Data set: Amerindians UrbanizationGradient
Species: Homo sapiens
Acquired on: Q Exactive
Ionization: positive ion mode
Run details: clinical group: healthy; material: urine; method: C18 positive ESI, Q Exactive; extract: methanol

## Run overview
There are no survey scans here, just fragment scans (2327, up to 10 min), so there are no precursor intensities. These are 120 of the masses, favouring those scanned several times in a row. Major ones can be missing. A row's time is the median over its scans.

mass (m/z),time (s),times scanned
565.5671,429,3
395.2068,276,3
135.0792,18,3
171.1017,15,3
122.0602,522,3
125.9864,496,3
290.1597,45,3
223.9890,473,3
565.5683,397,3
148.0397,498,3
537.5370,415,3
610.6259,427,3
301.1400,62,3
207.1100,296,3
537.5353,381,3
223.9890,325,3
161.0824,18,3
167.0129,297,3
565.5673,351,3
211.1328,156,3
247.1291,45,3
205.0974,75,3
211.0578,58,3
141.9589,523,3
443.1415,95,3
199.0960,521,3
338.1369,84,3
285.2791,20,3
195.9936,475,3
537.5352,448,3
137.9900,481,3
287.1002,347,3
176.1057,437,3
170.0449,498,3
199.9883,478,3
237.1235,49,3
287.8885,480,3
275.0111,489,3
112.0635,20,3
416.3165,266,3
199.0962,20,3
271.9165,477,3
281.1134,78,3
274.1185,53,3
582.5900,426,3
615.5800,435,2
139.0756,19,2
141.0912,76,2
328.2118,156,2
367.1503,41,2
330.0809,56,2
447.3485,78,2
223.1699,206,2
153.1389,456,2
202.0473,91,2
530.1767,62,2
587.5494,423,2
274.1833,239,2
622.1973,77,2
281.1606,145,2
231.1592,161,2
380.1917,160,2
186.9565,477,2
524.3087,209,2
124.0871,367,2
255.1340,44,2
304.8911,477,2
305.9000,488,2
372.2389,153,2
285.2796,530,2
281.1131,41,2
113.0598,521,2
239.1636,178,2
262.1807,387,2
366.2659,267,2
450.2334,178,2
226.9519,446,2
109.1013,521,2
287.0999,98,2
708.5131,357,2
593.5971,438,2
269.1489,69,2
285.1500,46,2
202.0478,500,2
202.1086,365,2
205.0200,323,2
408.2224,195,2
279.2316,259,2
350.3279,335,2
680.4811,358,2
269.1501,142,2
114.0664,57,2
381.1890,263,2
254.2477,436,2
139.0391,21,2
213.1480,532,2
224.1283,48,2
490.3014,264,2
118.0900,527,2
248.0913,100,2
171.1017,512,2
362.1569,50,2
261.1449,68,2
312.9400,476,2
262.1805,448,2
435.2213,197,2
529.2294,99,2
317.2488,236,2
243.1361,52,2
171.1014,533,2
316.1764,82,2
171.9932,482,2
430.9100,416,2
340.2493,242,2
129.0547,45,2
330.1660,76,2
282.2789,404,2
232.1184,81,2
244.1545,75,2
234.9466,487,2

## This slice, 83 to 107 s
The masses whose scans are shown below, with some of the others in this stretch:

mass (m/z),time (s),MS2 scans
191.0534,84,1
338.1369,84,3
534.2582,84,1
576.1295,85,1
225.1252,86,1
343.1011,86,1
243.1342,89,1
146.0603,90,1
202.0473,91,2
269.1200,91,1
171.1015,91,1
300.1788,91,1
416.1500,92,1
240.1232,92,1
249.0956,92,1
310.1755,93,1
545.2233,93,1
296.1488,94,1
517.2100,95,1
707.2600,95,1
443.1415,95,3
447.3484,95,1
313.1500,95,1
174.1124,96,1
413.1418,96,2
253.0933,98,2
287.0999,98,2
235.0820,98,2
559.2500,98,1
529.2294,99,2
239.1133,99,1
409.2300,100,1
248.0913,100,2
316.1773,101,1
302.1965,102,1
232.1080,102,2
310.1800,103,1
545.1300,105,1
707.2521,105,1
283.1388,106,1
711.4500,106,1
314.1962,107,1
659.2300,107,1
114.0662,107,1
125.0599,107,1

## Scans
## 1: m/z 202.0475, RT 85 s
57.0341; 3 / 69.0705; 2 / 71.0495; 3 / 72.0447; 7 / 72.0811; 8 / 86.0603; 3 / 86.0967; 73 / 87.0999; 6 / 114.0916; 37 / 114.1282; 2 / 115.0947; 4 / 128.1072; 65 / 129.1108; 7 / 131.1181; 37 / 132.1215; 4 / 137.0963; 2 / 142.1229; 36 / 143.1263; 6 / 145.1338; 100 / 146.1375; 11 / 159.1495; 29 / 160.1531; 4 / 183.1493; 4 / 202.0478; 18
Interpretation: By mass alone: 72.0447 C3H6NO+. Formula: undetermined. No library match.

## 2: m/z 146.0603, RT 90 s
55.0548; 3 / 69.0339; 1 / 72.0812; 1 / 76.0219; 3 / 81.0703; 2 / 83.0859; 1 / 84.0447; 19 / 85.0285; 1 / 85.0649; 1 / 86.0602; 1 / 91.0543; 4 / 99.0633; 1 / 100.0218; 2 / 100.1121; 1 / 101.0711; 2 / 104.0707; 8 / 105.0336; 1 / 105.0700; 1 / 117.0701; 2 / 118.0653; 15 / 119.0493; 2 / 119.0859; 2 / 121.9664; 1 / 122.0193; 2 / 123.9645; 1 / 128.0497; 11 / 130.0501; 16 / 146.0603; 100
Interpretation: Composition C9H8NO+; not identified further. May be an in-source fragment.

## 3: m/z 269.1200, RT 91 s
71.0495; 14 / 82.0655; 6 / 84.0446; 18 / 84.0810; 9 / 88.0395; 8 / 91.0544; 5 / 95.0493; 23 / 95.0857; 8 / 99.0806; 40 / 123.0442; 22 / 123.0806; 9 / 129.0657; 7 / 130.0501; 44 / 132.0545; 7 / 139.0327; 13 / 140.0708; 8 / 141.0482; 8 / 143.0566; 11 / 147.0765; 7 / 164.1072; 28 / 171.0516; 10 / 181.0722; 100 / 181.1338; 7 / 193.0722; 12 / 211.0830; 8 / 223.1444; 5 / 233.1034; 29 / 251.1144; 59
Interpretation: By mass alone: 129.0657 C5H9N2O2+, 95.0857 C7H11+, 91.0544 C7H7+, 71.0495 C4H7O+. Formula: undetermined. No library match.

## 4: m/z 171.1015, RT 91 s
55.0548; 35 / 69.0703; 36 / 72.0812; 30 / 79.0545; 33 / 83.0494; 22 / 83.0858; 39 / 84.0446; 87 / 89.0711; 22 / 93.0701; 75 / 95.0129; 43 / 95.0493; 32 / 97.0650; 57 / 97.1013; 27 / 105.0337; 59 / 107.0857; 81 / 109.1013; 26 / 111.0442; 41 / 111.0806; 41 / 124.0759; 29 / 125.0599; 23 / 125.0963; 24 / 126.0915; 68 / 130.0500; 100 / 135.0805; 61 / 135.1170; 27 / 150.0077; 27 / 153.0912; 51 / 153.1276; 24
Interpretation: C9H15O3+; most likely C9H14O3 as [M+H]+. No structure assigned.
Assigned peaks: 55.0548 C4H7+; 69.0703 C5H9+; 79.0545 C6H7+ (loss of C3H8O3); 83.0494 C5H7O+ (loss of C4H8O2); 83.0858 C6H11+ (loss of C3H4O3); 93.0701 C7H9+ (loss of C2H6O3); 95.0493 C6H7O+ (loss of C3H8O2); 97.0650 C6H9O+ (loss of C3H6O2); 97.1013 C7H13+ (loss of C2H2O3); 105.0337 C7H5O+; 107.0857 C8H11+ (loss of CH2O2 + H2O); 109.1013 C8H13+ (loss of CH2O3); 111.0442 C6H7O2+ (loss of C3H8O); 111.0806 C7H11O+ (loss of C2H4O2); 125.0599 C7H9O2+ (loss of C2H6O); 125.0963 C8H13O+ (loss of CH2O2); 135.0805 C9H11O+ (loss of 2 H2O); 153.0912 C9H13O2+ (loss of H2O)

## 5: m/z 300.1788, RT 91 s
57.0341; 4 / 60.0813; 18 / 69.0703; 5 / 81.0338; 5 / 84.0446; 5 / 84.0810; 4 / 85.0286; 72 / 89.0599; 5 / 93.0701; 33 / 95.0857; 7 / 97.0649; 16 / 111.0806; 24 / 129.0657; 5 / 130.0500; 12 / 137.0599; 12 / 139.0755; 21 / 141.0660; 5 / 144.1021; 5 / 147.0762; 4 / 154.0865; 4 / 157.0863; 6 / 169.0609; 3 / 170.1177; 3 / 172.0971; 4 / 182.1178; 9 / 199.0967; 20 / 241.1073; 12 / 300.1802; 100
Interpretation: Composition C15H26NO5+; not identified further.
Assigned peaks: 57.0341 C3H5O+; 60.0813 C3H10N+; 69.0703 C5H9+; 81.0338 C5H5O+; 84.0446 C4H6NO+; 84.0810 C5H10N+; 85.0286 C4H5O2+; 89.0599 C4H9O2+; 93.0701 C7H9+; 95.0857 C7H11+; 97.0649 C6H9O+; 111.0806 C7H11O+; 130.0500 C5H8NO3+; 137.0599 C8H9O2+; 139.0755 C8H11O2+; 144.1021 C7H14NO2+; 154.0865 C8H12NO2+; 157.0863 C8H13O3+; 170.1177 C9H16NO2+; 172.0971 C8H14NO3+; 182.1178 C10H16NO2+; 199.0967 C10H15O4+; 241.1073 C12H17O5+ (loss of C3H9N); 300.1802 precursor

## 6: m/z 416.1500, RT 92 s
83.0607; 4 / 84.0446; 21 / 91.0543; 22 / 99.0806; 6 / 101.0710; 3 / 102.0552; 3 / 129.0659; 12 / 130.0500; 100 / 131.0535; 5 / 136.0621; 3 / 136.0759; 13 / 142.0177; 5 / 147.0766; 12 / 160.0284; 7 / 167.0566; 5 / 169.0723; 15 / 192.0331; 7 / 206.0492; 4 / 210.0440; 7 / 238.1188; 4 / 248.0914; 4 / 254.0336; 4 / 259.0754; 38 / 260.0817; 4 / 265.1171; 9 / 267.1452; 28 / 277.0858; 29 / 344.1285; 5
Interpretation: By mass alone: 147.0766 C5H11N2O3+, 130.0500 C5H8NO3+, 129.0659 C5H9N2O2+, 91.0543 C7H7+, 84.0446 C4H6NO+. Often a marker: 91.0543 (benzyl or tropylium), 84.0446 (glutamate or glutamine fragment); isomers are possible. Ranked ion formulas (unconfirmed): C18H22N7O3S+, score 0.10. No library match.

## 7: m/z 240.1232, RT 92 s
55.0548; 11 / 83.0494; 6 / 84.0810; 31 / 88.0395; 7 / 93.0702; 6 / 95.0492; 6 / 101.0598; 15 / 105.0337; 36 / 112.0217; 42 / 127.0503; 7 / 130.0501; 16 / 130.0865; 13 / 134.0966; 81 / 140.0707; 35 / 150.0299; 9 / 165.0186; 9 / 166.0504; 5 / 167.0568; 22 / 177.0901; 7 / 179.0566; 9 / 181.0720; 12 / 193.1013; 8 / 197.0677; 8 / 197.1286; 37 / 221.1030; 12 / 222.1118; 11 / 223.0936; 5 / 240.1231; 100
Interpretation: Tentative composition C12H18NO4+.
Assigned peaks: 55.0548 C4H7+; 83.0494 C5H7O+; 84.0810 C5H10N+; 88.0395 C3H6NO2+; 93.0702 C7H9+; 95.0492 C6H7O+; 101.0598 C5H9O2+; 105.0337 C7H5O+; 130.0501 C5H8NO3+; 130.0865 C6H12NO2+; 134.0966 C9H12N+; 140.0707 C7H10NO2+; 166.0504 C8H8NO3+ (loss of C4H10O); 222.1118 C12H16NO3+ (loss of H2O); 240.1231 precursor

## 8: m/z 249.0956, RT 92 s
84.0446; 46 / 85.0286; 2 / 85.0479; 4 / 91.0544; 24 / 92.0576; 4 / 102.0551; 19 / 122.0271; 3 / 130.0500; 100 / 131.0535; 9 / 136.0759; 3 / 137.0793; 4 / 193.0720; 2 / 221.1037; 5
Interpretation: Tentatively N-Phenylacetylglutamic acid, O=C(O)CCC(NC(=O)Cc1ccccc1)C(=O)O or a related isomer (C13H15NO5, [M+H-H2O]+). What was isolated is the M+1 isotope of that ion.

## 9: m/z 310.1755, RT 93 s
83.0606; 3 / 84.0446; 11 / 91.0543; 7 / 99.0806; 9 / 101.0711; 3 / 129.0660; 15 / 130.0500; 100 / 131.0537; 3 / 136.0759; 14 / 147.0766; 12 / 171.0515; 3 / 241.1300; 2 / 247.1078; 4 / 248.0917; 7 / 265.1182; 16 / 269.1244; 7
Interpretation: Tentative composition C15H24N3O4+.
Assigned peaks: 84.0446 C4H6NO+; 91.0543 C7H7+; 99.0806 C6H11O+; 129.0660 C5H9N2O2+; 130.0500 C5H8NO3+; 136.0759 C8H10NO+; 147.0766 C5H11N2O3+; 247.1078 C13H15N2O3+; 265.1182 C13H17N2O4+ (loss of C2H7N)

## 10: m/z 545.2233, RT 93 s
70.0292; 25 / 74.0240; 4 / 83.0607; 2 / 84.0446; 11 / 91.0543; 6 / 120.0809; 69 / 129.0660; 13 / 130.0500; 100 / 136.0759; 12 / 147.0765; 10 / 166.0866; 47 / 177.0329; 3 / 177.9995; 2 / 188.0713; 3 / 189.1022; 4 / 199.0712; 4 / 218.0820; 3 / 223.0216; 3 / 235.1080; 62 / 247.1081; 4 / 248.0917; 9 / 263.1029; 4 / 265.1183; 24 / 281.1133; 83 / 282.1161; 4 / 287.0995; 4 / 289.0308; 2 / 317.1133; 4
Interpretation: By mass alone: 147.0765 C5H11N2O3+, 130.0500 C5H8NO3+, 129.0660 C5H9N2O2+, 120.0809 C8H10N+, 91.0543 C7H7+, 84.0446 C4H6NO+, 70.0292 C3H4NO+. Often a marker: 120.0809 (phenylalanine immonium); isomers are possible. Formula: undetermined. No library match.

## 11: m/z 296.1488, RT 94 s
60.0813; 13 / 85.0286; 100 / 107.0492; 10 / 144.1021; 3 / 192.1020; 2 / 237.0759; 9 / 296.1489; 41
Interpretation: Composition C15H22NO5+; not identified further.
Assigned peaks: 60.0813 C3H10N+; 85.0286 C4H5O2+; 107.0492 C7H7O+; 237.0759 C12H13O5+ (loss of C3H9N); 296.1489 precursor
Structure candidates for C15H21NO5 [M+H]+, most likely first: 4-hydroxyphenylacetoylcarnitine, C[N+](C)(C)CC(CC(=O)[O-])OC(=O)Cc1ccc(O)cc1 0.28; C[N+](C)(C)CC(CC(=O)[O-])OC(=O)Cc1cccc(O)c1 (in silico) 0.03; none of these 0.69

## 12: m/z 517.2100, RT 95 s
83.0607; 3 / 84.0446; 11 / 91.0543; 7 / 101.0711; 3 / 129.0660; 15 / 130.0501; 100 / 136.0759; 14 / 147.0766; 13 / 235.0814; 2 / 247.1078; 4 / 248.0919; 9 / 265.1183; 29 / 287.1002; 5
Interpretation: By mass alone: 147.0766 C5H11N2O3+, 130.0501 C5H8NO3+, 129.0660 C5H9N2O2+, 91.0543 C7H7+, 84.0446 C4H6NO+. Formula: undetermined. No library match.

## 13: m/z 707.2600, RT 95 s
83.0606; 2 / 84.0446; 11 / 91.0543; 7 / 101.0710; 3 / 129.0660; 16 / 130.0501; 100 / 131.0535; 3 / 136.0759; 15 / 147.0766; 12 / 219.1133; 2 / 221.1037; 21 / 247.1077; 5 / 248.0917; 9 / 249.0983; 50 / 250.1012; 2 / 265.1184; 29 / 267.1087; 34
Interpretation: By mass alone: 147.0766 C5H11N2O3+, 130.0501 C5H8NO3+, 129.0660 C5H9N2O2+, 91.0543 C7H7+, 84.0446 C4H6NO+. Formula: undetermined. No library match.

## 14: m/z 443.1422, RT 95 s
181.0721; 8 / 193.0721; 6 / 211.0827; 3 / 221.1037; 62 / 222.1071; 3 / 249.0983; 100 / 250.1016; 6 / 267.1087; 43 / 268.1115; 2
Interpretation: C17H23N4O10+; most likely C17H22N4O10 as [M+H]+. No structure assigned.
Assigned peaks: 181.0721 C7H9N4O2+; 193.0721 C8H9N4O2+; 221.1037 C10H13N4O2+; 267.1087 C11H15N4O4+
Structure candidates for C17H22N4O10 [M+H]+, most likely first: Cn1cnc2c1c(=O)n(CCCC(=O)OC1OC(C(=O)O)C(O)C(O)C1O)c(=O)n2C (in silico) 0.19; none of these 0.81

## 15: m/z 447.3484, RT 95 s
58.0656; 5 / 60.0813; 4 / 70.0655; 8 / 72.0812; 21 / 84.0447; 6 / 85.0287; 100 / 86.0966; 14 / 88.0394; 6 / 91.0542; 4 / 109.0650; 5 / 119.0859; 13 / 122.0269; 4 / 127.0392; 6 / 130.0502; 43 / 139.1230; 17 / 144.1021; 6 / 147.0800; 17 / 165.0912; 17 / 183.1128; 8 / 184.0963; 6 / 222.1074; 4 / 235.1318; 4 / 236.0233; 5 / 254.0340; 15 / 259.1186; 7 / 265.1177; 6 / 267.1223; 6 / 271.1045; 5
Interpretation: By mass alone: 139.1230 C8H15N2+, 130.0502 C5H8NO3+, 127.0392 C6H7O3+, 119.0859 C9H11+, 88.0394 C3H6NO2+, 86.0966 C5H12N+, 85.0287 C4H5O2+, 84.0447 C4H6NO+, 72.0812 C4H10N+, 70.0655 C4H8N+. Often a marker: 85.0287 (the acylcarnitine marker); isomers are possible. Formula: undetermined. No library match.

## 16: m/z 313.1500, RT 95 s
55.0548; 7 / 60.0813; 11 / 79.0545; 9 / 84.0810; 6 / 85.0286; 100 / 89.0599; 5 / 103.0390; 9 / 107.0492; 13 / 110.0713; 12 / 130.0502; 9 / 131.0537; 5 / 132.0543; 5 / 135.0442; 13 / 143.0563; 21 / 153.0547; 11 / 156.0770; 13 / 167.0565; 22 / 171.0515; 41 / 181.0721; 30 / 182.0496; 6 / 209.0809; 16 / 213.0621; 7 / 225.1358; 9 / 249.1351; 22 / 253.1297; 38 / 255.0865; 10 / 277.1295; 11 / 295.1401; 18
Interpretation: Mass differences fit H2O to 295.1401, C2H4O2 to 253.1297, CH2O2 + H2O to 249.1351, C8H13NO5 to 110.0713. By mass alone: 130.0502 C5H8NO3+, 110.0713 C5H8N3+, 103.0390 C4H7O3+, 89.0599 C4H9O2+, 85.0286 C4H5O2+, 84.0810 C5H10N+, 79.0545 C6H7+, 60.0813 C3H10N+, 55.0548 C4H7+. Often a marker: 85.0286 (the acylcarnitine marker); isomers are possible. Ranked ion formulas (unconfirmed): C13H21N4O5+, score 0.10. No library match.

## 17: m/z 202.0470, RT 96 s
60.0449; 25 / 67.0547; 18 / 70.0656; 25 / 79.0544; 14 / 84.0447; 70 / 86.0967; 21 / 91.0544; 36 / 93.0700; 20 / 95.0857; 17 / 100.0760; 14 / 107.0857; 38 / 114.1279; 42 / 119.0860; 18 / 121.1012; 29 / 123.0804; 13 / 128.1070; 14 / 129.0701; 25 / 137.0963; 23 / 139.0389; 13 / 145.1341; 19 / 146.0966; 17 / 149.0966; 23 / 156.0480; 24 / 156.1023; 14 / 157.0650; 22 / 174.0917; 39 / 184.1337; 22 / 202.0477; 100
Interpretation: Tentative composition C9H9NNaO3+. This ion alone may not settle the call.

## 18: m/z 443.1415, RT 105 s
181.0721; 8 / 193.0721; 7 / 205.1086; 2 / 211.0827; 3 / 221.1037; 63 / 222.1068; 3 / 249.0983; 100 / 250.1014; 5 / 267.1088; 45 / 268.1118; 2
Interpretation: C17H23N4O10+; most likely C17H22N4O10 as [M+H]+. No structure assigned.
Assigned peaks: 181.0721 C7H9N4O2+; 193.0721 C8H9N4O2+; 221.1037 C10H13N4O2+; 267.1088 C11H15N4O4+
Structure candidates for C17H22N4O10 [M+H]+, most likely first: Cn1cnc2c1c(=O)n(CCCC(=O)OC1OC(C(=O)O)C(O)C(O)C1O)c(=O)n2C (in silico) 0.19; none of these 0.81

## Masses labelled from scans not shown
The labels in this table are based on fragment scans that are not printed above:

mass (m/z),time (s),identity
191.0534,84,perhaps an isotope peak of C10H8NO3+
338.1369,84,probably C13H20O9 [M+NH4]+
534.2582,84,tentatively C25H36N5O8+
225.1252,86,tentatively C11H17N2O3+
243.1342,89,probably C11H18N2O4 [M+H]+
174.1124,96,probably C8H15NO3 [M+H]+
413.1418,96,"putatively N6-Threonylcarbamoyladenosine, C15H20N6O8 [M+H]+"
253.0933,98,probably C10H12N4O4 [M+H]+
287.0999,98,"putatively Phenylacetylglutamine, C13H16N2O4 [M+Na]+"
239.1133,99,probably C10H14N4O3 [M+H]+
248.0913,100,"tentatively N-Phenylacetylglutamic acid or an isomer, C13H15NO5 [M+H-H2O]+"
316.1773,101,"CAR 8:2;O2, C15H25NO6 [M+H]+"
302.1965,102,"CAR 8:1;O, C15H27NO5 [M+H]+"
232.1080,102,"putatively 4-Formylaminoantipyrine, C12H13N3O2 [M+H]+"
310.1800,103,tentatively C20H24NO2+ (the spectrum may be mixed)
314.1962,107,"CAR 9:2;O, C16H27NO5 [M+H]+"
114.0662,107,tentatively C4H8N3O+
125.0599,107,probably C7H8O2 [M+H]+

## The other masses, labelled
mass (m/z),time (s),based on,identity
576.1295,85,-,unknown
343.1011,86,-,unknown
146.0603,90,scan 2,probably C9H8NO+
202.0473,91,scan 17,tentatively C9H9NNaO3+
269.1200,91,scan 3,unknown
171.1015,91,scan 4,probably C9H14O3 [M+H]+
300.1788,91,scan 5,C15H26NO5+
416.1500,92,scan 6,unknown
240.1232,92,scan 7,tentatively C12H18NO4+
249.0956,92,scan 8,perhaps an isotope peak of C13H14NO4+
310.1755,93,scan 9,tentatively C15H24N3O4+
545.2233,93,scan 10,unknown
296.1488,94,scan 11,C15H22NO5+
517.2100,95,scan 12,unknown
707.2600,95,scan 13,unknown
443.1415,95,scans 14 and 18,probably C17H22N4O10 [M+H]+
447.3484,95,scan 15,unknown
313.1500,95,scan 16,unknown
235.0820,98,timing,probably [M+H-H2O]+ of the molecule that gives 253.0933 (C10H12N4O4)
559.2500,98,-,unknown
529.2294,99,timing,probably [2M+H]+ of the molecule that gives 287.0999 (putatively Phenylacetylglutamine)
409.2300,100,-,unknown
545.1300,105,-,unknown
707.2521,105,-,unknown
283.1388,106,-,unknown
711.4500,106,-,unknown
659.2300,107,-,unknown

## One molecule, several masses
- At 98 s, 2 masses probably come from one molecule, C10H12N4O4: 253.0933 [M+H]+ and 235.0820 [M+H-H2O]+.
- At 98 s, 2 masses probably come from one molecule, putatively Phenylacetylglutamine (C13H16N2O4): 287.0999 [M+Na]+ and 529.2294 [2M+H]+.